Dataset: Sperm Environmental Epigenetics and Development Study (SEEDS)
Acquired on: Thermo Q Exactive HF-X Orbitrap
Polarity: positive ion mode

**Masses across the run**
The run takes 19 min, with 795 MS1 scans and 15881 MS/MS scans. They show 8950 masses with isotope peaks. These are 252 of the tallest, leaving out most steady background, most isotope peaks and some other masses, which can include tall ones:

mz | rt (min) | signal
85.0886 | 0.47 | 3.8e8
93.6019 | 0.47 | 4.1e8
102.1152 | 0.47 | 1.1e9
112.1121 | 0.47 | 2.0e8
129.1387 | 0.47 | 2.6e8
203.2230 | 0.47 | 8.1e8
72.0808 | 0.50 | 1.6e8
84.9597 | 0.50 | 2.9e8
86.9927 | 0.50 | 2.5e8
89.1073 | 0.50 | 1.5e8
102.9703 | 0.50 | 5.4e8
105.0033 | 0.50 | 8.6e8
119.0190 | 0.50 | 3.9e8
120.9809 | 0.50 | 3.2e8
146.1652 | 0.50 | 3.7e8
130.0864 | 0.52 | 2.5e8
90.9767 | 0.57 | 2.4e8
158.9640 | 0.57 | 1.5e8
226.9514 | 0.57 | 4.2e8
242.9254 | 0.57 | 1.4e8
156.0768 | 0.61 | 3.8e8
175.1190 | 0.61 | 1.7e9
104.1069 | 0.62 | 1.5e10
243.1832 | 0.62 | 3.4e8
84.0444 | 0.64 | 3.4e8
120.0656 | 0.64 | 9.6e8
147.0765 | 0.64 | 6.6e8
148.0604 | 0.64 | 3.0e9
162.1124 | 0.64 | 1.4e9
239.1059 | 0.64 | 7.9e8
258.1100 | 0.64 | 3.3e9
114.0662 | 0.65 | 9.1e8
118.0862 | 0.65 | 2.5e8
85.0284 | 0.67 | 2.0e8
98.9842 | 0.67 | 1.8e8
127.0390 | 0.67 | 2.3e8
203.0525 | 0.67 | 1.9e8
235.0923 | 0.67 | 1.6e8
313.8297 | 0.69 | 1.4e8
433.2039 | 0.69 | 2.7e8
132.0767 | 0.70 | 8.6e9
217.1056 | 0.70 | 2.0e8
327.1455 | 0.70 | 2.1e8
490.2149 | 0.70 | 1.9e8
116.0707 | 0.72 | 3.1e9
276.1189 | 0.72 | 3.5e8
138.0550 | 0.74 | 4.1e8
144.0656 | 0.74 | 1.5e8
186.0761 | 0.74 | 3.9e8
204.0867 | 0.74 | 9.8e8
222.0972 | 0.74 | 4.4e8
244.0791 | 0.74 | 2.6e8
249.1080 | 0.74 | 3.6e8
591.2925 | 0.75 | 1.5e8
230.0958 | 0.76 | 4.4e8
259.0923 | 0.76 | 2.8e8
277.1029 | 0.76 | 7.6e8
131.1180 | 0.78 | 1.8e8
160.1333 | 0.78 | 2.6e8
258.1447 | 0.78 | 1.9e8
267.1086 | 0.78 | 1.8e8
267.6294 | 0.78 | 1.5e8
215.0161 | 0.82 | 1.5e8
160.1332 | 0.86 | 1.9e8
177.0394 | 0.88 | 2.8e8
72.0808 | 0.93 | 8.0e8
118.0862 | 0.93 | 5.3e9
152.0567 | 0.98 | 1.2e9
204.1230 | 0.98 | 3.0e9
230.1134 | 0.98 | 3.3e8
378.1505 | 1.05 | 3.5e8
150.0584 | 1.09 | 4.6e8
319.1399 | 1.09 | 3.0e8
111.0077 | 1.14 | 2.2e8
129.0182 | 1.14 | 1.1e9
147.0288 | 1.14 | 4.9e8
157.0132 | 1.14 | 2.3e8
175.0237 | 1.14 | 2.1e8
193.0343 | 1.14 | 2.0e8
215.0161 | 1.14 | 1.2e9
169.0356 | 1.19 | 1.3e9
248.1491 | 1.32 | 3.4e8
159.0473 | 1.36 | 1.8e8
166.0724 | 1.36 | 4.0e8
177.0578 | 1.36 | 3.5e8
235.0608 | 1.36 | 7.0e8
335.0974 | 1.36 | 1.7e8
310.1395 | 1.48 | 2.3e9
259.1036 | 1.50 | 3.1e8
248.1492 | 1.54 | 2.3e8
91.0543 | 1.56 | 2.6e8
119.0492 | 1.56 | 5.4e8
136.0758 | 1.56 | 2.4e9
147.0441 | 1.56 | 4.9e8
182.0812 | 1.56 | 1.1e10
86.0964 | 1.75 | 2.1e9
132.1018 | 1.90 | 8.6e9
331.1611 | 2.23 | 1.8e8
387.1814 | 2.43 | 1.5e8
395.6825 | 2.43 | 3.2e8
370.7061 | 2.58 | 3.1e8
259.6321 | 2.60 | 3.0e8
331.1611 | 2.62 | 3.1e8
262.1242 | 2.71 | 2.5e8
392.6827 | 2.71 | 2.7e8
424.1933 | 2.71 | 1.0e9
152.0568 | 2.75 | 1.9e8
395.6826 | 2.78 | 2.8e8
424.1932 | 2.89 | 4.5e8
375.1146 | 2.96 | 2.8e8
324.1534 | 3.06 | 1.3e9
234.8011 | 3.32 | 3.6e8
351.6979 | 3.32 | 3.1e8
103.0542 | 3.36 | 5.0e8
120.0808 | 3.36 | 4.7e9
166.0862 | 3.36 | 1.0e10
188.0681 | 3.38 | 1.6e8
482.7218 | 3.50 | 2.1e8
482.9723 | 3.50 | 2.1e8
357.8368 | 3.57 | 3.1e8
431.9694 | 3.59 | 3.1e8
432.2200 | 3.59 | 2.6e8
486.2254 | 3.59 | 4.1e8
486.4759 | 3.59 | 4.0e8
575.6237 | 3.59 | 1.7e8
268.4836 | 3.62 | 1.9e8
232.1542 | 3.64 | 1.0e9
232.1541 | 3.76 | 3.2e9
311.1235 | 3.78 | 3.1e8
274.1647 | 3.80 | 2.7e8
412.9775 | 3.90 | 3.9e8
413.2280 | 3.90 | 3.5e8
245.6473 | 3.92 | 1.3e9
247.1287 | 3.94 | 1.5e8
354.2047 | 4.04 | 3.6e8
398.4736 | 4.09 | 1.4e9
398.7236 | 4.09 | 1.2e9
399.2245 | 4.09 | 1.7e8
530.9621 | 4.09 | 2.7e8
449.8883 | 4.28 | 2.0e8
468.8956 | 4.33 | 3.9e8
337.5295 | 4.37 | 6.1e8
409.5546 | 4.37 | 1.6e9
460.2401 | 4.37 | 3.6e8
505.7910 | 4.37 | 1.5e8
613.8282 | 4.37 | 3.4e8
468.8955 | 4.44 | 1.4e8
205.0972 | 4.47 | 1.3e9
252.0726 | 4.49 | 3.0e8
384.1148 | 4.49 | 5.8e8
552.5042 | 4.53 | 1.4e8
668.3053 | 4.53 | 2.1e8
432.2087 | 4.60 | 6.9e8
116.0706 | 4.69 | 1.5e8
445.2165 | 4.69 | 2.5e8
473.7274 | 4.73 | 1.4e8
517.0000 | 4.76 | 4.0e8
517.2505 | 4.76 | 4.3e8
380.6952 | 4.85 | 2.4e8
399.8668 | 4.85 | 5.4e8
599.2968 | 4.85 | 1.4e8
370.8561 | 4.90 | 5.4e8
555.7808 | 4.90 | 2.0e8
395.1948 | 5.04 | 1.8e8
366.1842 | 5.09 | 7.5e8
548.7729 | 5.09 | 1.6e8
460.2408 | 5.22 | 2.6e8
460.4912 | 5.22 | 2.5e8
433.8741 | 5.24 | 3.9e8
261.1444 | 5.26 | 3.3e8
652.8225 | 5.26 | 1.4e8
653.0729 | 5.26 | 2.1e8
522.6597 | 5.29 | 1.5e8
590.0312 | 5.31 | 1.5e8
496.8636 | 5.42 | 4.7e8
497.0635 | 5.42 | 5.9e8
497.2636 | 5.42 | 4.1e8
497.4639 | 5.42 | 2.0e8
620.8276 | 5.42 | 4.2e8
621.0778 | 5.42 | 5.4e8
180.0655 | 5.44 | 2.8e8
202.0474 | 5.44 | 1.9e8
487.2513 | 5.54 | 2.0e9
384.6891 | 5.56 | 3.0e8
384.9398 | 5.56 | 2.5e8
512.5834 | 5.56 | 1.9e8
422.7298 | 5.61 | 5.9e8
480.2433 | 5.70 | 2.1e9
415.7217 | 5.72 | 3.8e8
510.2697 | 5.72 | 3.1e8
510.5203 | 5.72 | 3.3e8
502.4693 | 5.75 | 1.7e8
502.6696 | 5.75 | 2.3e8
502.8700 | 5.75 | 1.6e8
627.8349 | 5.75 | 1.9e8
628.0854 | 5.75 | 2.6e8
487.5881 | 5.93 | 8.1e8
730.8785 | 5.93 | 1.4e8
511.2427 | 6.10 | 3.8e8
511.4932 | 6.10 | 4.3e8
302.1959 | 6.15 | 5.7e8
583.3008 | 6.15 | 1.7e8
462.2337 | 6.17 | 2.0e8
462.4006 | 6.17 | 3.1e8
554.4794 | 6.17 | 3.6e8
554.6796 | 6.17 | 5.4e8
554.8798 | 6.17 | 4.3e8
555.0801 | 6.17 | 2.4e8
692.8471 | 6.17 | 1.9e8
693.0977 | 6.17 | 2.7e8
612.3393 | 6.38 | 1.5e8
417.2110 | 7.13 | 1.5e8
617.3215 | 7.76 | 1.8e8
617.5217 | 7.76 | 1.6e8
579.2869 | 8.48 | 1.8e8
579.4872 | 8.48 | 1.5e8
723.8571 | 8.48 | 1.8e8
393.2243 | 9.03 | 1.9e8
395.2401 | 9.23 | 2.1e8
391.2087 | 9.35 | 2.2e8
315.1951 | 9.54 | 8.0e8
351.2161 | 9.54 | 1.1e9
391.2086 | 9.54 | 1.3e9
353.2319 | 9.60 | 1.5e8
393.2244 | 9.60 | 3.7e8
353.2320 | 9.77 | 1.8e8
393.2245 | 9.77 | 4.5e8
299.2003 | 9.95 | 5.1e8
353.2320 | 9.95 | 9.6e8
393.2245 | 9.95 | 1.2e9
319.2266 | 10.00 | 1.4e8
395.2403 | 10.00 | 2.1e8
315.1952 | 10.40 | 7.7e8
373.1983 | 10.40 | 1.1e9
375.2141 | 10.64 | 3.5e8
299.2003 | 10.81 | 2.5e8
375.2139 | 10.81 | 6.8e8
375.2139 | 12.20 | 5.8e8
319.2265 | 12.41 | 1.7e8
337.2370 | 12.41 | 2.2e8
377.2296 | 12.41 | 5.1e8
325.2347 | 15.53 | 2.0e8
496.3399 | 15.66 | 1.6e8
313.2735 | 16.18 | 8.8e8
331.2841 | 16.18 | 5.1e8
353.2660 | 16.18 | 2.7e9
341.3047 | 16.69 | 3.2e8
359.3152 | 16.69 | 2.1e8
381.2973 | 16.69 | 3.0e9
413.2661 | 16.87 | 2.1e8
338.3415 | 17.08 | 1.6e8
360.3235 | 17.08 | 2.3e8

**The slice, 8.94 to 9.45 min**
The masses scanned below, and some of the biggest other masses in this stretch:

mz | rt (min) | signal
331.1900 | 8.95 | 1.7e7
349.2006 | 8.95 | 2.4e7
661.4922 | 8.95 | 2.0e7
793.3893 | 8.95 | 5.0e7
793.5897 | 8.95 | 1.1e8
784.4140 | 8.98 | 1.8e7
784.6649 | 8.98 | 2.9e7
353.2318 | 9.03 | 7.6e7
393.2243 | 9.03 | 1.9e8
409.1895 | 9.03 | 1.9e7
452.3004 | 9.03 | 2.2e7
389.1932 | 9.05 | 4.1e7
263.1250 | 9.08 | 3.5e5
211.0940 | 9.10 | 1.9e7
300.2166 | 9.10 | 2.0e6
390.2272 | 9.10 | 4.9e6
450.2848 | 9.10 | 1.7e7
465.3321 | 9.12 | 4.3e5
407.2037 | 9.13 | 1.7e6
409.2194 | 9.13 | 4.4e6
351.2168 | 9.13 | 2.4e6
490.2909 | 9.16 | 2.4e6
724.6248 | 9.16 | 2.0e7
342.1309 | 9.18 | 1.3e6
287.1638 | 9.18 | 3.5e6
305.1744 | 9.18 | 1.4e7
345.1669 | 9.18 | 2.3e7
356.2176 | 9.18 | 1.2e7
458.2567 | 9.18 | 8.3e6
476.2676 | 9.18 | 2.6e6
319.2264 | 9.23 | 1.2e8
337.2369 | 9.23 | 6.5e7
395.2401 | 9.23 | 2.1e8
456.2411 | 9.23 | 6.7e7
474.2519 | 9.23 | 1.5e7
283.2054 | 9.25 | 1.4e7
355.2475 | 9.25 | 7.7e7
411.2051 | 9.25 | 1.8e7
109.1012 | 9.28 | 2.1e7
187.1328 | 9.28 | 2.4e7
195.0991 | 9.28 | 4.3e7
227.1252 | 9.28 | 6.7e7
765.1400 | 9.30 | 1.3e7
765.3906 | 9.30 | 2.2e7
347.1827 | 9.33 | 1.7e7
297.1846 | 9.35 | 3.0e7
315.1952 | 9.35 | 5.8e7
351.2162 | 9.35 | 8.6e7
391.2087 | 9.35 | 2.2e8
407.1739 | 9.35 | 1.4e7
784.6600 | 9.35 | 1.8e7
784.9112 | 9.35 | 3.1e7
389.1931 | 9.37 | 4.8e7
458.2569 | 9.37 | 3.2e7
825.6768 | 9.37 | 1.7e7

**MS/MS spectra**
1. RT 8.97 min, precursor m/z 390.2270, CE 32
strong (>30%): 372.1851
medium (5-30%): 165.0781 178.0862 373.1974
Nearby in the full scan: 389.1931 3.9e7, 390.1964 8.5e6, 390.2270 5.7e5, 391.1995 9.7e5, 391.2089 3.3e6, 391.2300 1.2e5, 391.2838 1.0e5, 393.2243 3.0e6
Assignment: The ion is C22H32NO5+. A better scan would help confirm this. The spectrum may be mixed.

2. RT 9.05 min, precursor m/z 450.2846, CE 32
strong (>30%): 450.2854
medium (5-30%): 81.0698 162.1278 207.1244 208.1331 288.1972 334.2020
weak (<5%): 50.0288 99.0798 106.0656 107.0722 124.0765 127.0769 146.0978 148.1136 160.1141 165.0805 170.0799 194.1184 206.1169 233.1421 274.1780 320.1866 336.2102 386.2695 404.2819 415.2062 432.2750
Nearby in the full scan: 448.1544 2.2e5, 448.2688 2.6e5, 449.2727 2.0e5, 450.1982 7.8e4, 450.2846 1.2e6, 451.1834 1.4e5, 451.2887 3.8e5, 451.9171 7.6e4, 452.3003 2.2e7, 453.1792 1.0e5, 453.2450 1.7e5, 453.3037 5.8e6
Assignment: Ion formula probably C25H40NO6+. Confidence 0.83.
Peaks:
  m/z 81.0698 C6H9+
  m/z 99.0798 C6H11O+
  m/z 107.0722 C7H9N+•
  m/z 124.0765 C7H10NO+
  m/z 162.1278 C11H16N+
  m/z 194.1184 C11H16NO2+
  m/z 206.1169 C12H16NO2+
  m/z 208.1331 C12H18NO2+
  m/z 320.1866 C18H26NO4+
  m/z 334.2020 C19H28NO4+
  m/z 386.2695 C24H36NO3+
  m/z 432.2750 C25H38NO5+
  m/z 450.2854 C25H40NO6+ (precursor)

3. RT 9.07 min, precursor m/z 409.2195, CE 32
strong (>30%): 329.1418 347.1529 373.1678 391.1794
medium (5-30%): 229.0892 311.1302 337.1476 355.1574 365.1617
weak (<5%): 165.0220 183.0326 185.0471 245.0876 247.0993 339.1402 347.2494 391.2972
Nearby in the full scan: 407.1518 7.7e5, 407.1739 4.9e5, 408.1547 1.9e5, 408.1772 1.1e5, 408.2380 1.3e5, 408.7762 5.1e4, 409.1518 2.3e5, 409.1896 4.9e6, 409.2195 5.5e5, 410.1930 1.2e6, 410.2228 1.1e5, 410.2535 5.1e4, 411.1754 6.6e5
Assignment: Ion formula probably C20H34NaO7+. Another ion of the same compound would help confirm this. Some main peaks are unassigned, so the spectrum may be mixed. The spectrum may be mixed.

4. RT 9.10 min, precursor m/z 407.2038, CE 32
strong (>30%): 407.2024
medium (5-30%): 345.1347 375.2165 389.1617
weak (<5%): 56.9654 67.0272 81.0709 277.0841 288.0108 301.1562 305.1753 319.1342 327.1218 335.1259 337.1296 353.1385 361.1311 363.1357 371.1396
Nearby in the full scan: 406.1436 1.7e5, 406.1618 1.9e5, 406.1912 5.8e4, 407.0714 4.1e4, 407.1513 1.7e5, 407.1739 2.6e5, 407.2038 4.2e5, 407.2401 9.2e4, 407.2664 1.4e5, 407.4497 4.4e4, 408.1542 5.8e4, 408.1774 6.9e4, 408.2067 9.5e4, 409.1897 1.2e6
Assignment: Ion formula probably C20H32NaO7+. Another ion of the same compound would help confirm this. The spectrum may be mixed.

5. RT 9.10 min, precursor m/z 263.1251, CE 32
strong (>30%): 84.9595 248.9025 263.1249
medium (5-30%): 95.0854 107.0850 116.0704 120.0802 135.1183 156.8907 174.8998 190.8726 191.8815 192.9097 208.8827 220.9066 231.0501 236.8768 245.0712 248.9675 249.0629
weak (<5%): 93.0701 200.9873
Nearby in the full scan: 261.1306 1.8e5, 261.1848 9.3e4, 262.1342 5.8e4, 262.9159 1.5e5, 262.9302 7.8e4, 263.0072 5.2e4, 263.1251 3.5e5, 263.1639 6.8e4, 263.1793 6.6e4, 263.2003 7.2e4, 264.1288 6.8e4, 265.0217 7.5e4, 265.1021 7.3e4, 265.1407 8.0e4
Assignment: Low-mass fragments fit 116.0704 C5H10NO2+, 107.0850 C8H11+, 95.0854 C7H11+, 93.0701 C7H9+. The spectrum may be mixed.

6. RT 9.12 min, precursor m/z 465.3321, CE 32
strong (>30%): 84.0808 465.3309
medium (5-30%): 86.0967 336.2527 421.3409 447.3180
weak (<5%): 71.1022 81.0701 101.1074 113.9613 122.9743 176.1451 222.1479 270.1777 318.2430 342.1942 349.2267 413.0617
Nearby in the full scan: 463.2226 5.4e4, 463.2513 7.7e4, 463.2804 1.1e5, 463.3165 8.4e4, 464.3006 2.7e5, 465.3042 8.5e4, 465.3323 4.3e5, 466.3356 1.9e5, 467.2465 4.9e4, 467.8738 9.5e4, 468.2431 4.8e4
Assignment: Ion formula probably C26H45N2O5+. Confidence 0.88.
Peaks:
  m/z 81.0701 C6H9+
  m/z 84.0808 C5H10N+
  m/z 86.0967 C5H12N+
  m/z 101.1074 C5H13N2+
  m/z 318.2430 C20H32NO2+
  m/z 336.2527 C20H34NO3+
  m/z 349.2267 C23H29N2O+
  m/z 465.3309 C26H45N2O5+ (precursor)

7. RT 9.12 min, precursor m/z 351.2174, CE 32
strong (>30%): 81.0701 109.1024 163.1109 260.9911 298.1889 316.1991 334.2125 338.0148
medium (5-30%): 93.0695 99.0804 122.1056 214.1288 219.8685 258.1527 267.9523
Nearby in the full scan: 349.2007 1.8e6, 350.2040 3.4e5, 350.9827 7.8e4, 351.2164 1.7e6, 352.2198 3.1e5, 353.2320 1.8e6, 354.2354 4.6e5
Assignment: The ion is C20H31O5+. A better scan would help confirm this. Some main peaks are unassigned, so the spectrum may be mixed.

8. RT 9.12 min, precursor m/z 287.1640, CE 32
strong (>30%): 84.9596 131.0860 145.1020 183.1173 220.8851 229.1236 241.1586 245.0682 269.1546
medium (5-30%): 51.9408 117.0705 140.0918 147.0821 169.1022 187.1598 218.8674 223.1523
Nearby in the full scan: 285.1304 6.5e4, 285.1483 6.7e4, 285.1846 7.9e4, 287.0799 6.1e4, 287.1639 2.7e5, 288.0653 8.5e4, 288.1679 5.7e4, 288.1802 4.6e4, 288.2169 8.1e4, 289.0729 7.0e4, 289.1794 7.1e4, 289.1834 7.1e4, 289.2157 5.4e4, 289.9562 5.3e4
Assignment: The ion is C18H23O3+.

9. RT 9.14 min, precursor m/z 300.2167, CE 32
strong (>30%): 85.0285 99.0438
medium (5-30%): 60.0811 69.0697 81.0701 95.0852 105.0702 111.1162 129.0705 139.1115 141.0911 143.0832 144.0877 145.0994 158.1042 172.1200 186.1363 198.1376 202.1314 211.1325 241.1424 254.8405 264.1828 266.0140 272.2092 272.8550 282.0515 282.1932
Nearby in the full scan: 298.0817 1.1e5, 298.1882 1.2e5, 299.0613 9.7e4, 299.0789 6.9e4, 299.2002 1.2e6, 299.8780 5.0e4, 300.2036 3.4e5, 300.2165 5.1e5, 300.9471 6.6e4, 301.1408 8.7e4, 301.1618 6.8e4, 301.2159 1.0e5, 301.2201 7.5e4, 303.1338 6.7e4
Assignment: [M+H]+ of CAR 9:1, C16H29NO4 (rule-based lipid annotation).
Peaks:
  m/z 60.0811 C3H10N+
  m/z 69.0697 C5H9+
  m/z 81.0701 C6H9+
  m/z 85.0285 C4H5O2+
  m/z 95.0852 C7H11+
  m/z 99.0438 C5H7O2+
  m/z 105.0702 C8H9+
  m/z 111.1162 C8H15+
  m/z 129.0705 C10H9+
  m/z 139.1115 C9H15O+
  m/z 141.0911 C8H13O2+
  m/z 211.1325 C12H19O3+

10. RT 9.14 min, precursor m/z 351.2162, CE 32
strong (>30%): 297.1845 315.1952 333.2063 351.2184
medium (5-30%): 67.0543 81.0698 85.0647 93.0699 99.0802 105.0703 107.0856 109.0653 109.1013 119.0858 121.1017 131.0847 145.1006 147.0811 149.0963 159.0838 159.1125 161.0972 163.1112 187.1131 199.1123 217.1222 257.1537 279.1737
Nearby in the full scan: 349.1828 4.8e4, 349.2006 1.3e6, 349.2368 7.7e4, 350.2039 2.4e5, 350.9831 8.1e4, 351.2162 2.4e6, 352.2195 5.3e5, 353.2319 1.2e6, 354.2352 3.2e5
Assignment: C20H31O5+; most likely C20H30O5 as [M+H]+. No structure assigned. Confidence 0.72.
Peaks:
  m/z 67.0543 C5H7+
  m/z 81.0698 C6H9+
  m/z 85.0647 C5H9O+
  m/z 93.0699 C7H9+
  m/z 99.0802 C6H11O+
  m/z 105.0703 C8H9+
  m/z 107.0856 C8H11+
  m/z 109.0653 C7H9O+
  m/z 109.1013 C8H13+
  m/z 119.0858 C9H11+
  m/z 121.1017 C9H13+
  m/z 131.0847 C10H11+
  m/z 145.1006 C11H13+
  m/z 147.0811 C10H11O+
  m/z 149.0963 C10H13O+
  m/z 163.1112 C11H15O+
  m/z 217.1222 C14H17O2+
  m/z 257.1537 C17H21O2+
  m/z 279.1737 C20H23O+
  m/z 297.1845 C20H25O2+
  m/z 315.1952 C20H27O3+
  m/z 333.2063 C20H29O4+
  m/z 351.2184 C20H31O5+ (precursor)

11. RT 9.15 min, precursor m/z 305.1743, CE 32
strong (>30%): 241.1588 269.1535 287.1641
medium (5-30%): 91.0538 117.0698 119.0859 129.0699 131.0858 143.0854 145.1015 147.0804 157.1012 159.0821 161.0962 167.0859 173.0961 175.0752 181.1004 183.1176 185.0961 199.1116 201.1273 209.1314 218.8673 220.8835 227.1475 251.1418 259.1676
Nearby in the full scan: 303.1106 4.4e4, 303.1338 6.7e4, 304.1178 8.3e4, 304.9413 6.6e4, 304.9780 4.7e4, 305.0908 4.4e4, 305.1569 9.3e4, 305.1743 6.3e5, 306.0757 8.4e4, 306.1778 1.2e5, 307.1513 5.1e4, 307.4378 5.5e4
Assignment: The ion is C18H25O4+. Confidence 1.00.
Peaks:
  m/z 91.0538 C7H7+
  m/z 117.0698 C9H9+
  m/z 119.0859 C9H11+
  m/z 129.0699 C10H9+
  m/z 131.0858 C10H11+
  m/z 143.0854 C11H11+
  m/z 145.1015 C11H13+
  m/z 147.0804 C10H11O+
  m/z 157.1012 C12H13+
  m/z 161.0962 C11H13O+
  m/z 167.0859 C13H11+
  m/z 173.0961 C12H13O+
  m/z 175.0752 C11H11O2+
  m/z 183.1176 C14H15+
  m/z 185.0961 C13H13O+
  m/z 199.1116 C14H15O+
  m/z 201.1273 C14H17O+
  m/z 241.1588 C17H21O+
  m/z 269.1535 C18H21O2+
  m/z 287.1641 C18H23O3+

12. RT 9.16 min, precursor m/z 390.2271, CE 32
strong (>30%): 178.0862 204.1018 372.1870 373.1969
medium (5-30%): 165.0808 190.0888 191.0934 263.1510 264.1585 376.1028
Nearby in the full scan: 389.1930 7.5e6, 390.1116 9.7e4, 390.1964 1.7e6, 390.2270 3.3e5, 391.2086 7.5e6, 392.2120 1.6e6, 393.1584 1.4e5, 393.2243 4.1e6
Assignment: The ion is C22H32NO5+. A better scan would help confirm this. The spectrum may be mixed.

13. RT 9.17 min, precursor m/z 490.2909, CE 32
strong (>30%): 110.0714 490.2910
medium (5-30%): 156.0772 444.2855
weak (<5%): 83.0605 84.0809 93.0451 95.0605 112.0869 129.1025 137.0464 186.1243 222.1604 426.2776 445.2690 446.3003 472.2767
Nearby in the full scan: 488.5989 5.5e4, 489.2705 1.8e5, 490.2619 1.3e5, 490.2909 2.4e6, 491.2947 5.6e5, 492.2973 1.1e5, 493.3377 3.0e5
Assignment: C26H40N3O6+; most likely C26H39N3O6 as [M+H]+. No structure assigned. Confidence 0.86. Likely class: Carboxylic acids and derivatives.
Chance of each structure for C26H39N3O6 [M+H]+:
  9% O=C(CCCCCCC1C(=O)C=CC1C=CC(O)CCCCCO)NC(Cc1cnc[nH]1)C(=O)O (in silico)
  4% CCCCCC(O)C=CC1C(O)CC(=O)C1CC=CCCCC(=O)NC(Cc1cnc[nH]1)C(=O)O (in silico)
  87% other
Peaks:
  m/z 83.0605 C4H7N2+
  m/z 95.0605 C5H7N2+
  m/z 110.0714 C5H8N3+
  m/z 112.0869 C5H10N3+
  m/z 129.1025 C6H13N2O+
  m/z 156.0772 C6H10N3O2+
  m/z 444.2855 C25H38N3O4+
  m/z 446.3003 C25H40N3O4+
  m/z 490.2910 C26H40N3O6+ (precursor)

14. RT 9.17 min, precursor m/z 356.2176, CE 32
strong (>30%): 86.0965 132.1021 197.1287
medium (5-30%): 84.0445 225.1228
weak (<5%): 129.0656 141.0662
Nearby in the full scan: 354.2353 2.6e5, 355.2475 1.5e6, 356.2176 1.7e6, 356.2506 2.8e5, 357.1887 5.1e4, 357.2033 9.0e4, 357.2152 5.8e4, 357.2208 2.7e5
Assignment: The ion is C17H30N3O5+. Confidence 1.00.
Peaks:
  m/z 84.0445 C4H6NO+
  m/z 86.0965 C5H12N+
  m/z 129.0656 C5H9N2O2+
  m/z 132.1021 C6H14NO2+
  m/z 197.1287 C10H17N2O2+
  m/z 225.1228 C11H17N2O3+

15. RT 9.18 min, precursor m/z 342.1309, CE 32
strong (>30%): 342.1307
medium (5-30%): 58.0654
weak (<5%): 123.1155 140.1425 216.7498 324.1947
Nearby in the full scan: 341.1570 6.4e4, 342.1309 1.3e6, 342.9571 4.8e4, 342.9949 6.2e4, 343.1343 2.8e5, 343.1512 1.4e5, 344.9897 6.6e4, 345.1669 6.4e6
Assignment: C17H21NNaO5+; most likely C17H21NO5 as [M+Na]+. No structure assigned. Another ion of the same compound would help confirm this. Confidence 0.88.
Peaks:
  m/z 58.0654 C3H8N+
  m/z 140.1425 C9H18N+
  m/z 342.1307 C17H21NNaO5+ (precursor)

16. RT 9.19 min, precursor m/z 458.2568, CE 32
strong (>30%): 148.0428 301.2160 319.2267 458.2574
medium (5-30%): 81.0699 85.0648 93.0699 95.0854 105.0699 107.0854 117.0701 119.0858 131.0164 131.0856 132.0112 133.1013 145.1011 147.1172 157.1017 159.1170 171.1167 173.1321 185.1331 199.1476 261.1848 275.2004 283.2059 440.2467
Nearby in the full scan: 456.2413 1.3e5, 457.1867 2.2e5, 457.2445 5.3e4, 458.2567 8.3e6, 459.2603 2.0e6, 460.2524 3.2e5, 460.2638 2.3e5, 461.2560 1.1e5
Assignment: The ion is C23H40NO6S+. Confidence 0.99.
Peaks:
  m/z 81.0699 C6H9+
  m/z 85.0648 C5H9O+
  m/z 93.0699 C7H9+
  m/z 95.0854 C7H11+
  m/z 105.0699 C8H9+
  m/z 107.0854 C8H11+
  m/z 117.0701 C9H9+
  m/z 119.0858 C9H11+
  m/z 131.0164 C5H7O2S+
  m/z 131.0856 C10H11+
  m/z 132.0112 C4H6NO2S+
  m/z 133.1013 C10H13+
  m/z 145.1011 C11H13+
  m/z 147.1172 C11H15+
  m/z 148.0428 C5H10NO2S+
  m/z 157.1017 C12H13+
  m/z 159.1170 C12H15+
  m/z 171.1167 C13H15+
  m/z 173.1321 C13H17+
  m/z 185.1331 C14H17+
  m/z 199.1476 C15H19+
  m/z 261.1848 C17H25O2+
  m/z 275.2004 C18H27O2+
  m/z 283.2059 C20H27O+
  m/z 301.2160 C20H29O2+
  m/z 319.2267 C20H31O3+
  m/z 440.2467 C23H38NO5S+
  m/z 458.2574 C23H40NO6S+ (precursor)

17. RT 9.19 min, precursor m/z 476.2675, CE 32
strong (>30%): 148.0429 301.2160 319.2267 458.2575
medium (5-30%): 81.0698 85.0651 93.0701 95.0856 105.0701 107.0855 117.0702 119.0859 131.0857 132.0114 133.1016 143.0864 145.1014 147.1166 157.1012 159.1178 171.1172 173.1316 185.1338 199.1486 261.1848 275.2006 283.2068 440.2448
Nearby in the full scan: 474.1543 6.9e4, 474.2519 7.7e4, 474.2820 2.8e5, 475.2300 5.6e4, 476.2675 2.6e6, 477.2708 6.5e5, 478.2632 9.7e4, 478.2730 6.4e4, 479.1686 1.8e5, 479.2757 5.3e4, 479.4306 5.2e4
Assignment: C23H42NO7S+; most likely C23H41NO7S as [M+H]+. No structure assigned. Confidence 0.98. Likely class: Fatty Acyls.
Peaks:
  m/z 81.0698 C6H9+
  m/z 85.0651 C5H9O+
  m/z 93.0701 C7H9+
  m/z 95.0856 C7H11+
  m/z 105.0701 C8H9+
  m/z 107.0855 C8H11+
  m/z 117.0702 C9H9+
  m/z 119.0859 C9H11+
  m/z 131.0857 C10H11+
  m/z 132.0114 C4H6NO2S+
  m/z 133.1016 C10H13+
  m/z 143.0864 C11H11+
  m/z 145.1014 C11H13+
  m/z 147.1166 C11H15+
  m/z 148.0429 C5H10NO2S+
  m/z 157.1012 C12H13+
  m/z 159.1178 C12H15+
  m/z 171.1172 C13H15+
  m/z 173.1316 C13H17+
  m/z 199.1486 C15H19+
  m/z 261.1848 C17H25O2+
  m/z 275.2006 C18H27O2+
  m/z 283.2068 C20H27O+
  m/z 301.2160 C20H29O2+
  m/z 319.2267 C20H31O3+
  m/z 458.2575 C23H40NO6S+

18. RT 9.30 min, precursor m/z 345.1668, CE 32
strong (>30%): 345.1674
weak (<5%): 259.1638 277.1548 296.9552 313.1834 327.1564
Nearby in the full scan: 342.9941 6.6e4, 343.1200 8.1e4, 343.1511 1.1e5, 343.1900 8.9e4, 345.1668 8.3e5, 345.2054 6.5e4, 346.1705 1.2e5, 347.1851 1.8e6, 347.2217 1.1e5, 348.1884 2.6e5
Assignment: Ion formula probably C18H26NaO5+. Confidence 0.54.
Chance of each structure for C18H26O5 [M+Na]+:
  41% Zeranol, CC1CCCC(O)CCCCCc2cc(O)cc(O)c2C(=O)O1
  59% other
Peaks:
  m/z 327.1564 C18H24NaO4+
  m/z 345.1674 C18H26NaO5+ (precursor)

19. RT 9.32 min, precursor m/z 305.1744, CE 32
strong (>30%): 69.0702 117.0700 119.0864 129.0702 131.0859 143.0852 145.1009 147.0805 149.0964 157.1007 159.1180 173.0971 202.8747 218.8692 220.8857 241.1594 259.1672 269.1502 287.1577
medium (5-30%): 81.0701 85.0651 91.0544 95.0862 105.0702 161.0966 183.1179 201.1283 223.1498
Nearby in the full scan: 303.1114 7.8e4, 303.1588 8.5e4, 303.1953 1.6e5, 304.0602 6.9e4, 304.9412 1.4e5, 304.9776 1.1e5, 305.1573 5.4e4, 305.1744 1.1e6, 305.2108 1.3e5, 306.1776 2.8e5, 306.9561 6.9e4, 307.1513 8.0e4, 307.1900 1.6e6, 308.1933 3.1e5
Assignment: The ion is C18H25O4+. Confidence 1.00.
Peaks:
  m/z 69.0702 C5H9+
  m/z 81.0701 C6H9+
  m/z 85.0651 C5H9O+
  m/z 91.0544 C7H7+
  m/z 95.0862 C7H11+
  m/z 105.0702 C8H9+
  m/z 117.0700 C9H9+
  m/z 119.0864 C9H11+
  m/z 129.0702 C10H9+
  m/z 131.0859 C10H11+
  m/z 143.0852 C11H11+
  m/z 145.1009 C11H13+
  m/z 147.0805 C10H11O+
  m/z 149.0964 C10H13O+
  m/z 157.1007 C12H13+
  m/z 161.0966 C11H13O+
  m/z 173.0971 C12H13O+
  m/z 183.1179 C14H15+
  m/z 201.1283 C14H17O+
  m/z 241.1594 C17H21O+

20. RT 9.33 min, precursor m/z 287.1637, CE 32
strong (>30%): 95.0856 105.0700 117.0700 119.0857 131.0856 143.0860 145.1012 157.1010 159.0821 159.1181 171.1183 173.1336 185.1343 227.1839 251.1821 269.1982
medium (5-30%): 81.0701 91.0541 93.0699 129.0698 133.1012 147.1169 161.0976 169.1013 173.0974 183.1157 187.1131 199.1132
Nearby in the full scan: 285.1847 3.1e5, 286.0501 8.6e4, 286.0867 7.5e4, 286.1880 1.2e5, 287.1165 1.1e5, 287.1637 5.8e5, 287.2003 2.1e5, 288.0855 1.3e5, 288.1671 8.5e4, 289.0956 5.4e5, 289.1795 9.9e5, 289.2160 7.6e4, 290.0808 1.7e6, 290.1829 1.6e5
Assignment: Appears at about the same time as scan 11, whose fragments include this mass, so it may be a piece formed before the scan. From this scan alone: The ion is C18H23O3+. Confidence 0.99.
Peaks:
  m/z 81.0701 C6H9+
  m/z 91.0541 C7H7+
  m/z 93.0699 C7H9+
  m/z 95.0856 C7H11+
  m/z 105.0700 C8H9+
  m/z 117.0700 C9H9+
  m/z 119.0857 C9H11+
  m/z 129.0698 C10H9+
  m/z 131.0856 C10H11+
  m/z 133.1012 C10H13+
  m/z 143.0860 C11H11+
  m/z 145.1012 C11H13+
  m/z 147.1169 C11H15+
  m/z 157.1010 C12H13+
  m/z 169.1013 C13H13+
  m/z 173.1336 C13H17+

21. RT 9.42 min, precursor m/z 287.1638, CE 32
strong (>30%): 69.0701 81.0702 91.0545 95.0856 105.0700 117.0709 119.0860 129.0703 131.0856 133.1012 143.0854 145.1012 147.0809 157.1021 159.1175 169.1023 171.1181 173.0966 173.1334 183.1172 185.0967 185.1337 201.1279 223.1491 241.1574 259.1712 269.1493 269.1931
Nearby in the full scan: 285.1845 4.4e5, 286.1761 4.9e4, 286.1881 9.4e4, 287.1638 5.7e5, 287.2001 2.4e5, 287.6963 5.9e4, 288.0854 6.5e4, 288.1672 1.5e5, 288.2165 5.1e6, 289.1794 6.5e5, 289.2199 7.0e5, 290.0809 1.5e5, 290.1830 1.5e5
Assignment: This mass peaks at the same time as that of scan 11, whose fragments include this mass, so it may be a piece broken off in the ion source. Going by this scan only: The ion is C18H23O3+. Confidence 0.99.
Peaks:
  m/z 69.0701 C5H9+
  m/z 81.0702 C6H9+
  m/z 91.0545 C7H7+
  m/z 95.0856 C7H11+
  m/z 105.0700 C8H9+
  m/z 117.0709 C9H9+
  m/z 119.0860 C9H11+
  m/z 129.0703 C10H9+
  m/z 131.0856 C10H11+
  m/z 133.1012 C10H13+
  m/z 143.0854 C11H11+
  m/z 145.1012 C11H13+
  m/z 147.0809 C10H11O+
  m/z 157.1021 C12H13+
  m/z 159.1175 C12H15+
  m/z 173.0966 C12H13O+
  m/z 173.1334 C13H17+
  m/z 183.1172 C14H15+
  m/z 185.0967 C13H13O+
  m/z 201.1279 C14H17O+
  m/z 223.1491 C17H19+

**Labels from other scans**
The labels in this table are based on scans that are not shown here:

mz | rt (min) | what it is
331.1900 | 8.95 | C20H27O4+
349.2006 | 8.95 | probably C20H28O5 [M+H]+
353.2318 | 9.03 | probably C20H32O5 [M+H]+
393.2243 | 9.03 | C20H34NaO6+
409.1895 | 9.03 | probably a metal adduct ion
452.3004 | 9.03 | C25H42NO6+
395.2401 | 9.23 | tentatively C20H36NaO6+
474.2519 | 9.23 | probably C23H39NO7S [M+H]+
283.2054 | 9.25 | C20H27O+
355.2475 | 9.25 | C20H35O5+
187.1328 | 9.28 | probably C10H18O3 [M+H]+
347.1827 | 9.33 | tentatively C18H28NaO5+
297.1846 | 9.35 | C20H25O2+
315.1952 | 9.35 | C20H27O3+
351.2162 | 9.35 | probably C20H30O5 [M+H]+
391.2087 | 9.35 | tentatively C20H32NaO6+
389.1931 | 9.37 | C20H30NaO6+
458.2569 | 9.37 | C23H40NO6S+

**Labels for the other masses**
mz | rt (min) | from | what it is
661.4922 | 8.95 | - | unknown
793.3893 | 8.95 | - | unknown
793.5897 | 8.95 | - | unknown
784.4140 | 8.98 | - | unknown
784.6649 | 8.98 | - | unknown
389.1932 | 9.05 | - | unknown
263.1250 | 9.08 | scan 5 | unknown
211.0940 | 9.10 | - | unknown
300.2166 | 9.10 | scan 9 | CAR 9:1, C16H29NO4 [M+H]+
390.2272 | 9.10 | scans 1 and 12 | probably C22H32NO5+ (the spectrum may be mixed)
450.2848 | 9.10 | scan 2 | tentatively C25H40NO6+
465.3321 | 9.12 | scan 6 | tentatively C26H45N2O5+
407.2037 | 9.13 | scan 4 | tentatively C20H32NaO7+ (the spectrum may be mixed)
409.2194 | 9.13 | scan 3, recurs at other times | tentatively C20H34NaO7+ (the spectrum may be mixed) (perhaps background, or a peak's tail)
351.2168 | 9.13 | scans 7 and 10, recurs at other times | probably C20H30O5 [M+H]+ (perhaps background, or a peak's tail)
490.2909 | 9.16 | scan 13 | probably C26H39N3O6 [M+H]+
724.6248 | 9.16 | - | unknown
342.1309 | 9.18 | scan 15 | probably C17H21NO5 [M+Na]+
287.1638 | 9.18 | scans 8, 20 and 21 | probably C18H23O3+
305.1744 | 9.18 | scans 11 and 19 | C18H25O4+
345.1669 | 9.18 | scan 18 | tentatively C18H26NaO5+
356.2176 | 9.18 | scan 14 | C17H30N3O5+
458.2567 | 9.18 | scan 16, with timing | probably [M+H-H2O]+ of the molecule that gives 476.2676 (C23H41NO7S)
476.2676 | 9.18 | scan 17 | probably C23H41NO7S [M+H]+
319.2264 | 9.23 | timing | probably [M+H-2H2O]+ of the molecule that gives 355.2475 (C20H34O5)
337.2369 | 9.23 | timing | probably [M+H-H2O]+ of the molecule that gives 355.2475 (C20H34O5)
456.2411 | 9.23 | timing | probably [M+H-H2O]+ of the molecule that gives 474.2519 (C23H39NO7S)
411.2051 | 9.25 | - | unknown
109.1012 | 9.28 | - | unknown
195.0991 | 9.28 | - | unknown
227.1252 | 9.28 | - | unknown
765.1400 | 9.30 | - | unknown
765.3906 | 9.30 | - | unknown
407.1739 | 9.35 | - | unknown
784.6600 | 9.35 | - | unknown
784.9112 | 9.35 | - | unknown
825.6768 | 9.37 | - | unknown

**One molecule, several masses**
- At 9.18 min, 2 masses probably come from one molecule, C23H41NO7S: 476.2676 [M+H]+ and 458.2567 [M+H-H2O]+.
- At 9.23 min, 2 masses probably come from one molecule, C23H39NO7S: 474.2519 [M+H]+ and 456.2411 [M+H-H2O]+.
- At 9.25 min, 3 masses probably come from one molecule, C20H34O5: 355.2475 [M+H]+, 337.2369 [M+H-H2O]+ and 319.2264 [M+H-2H2O]+.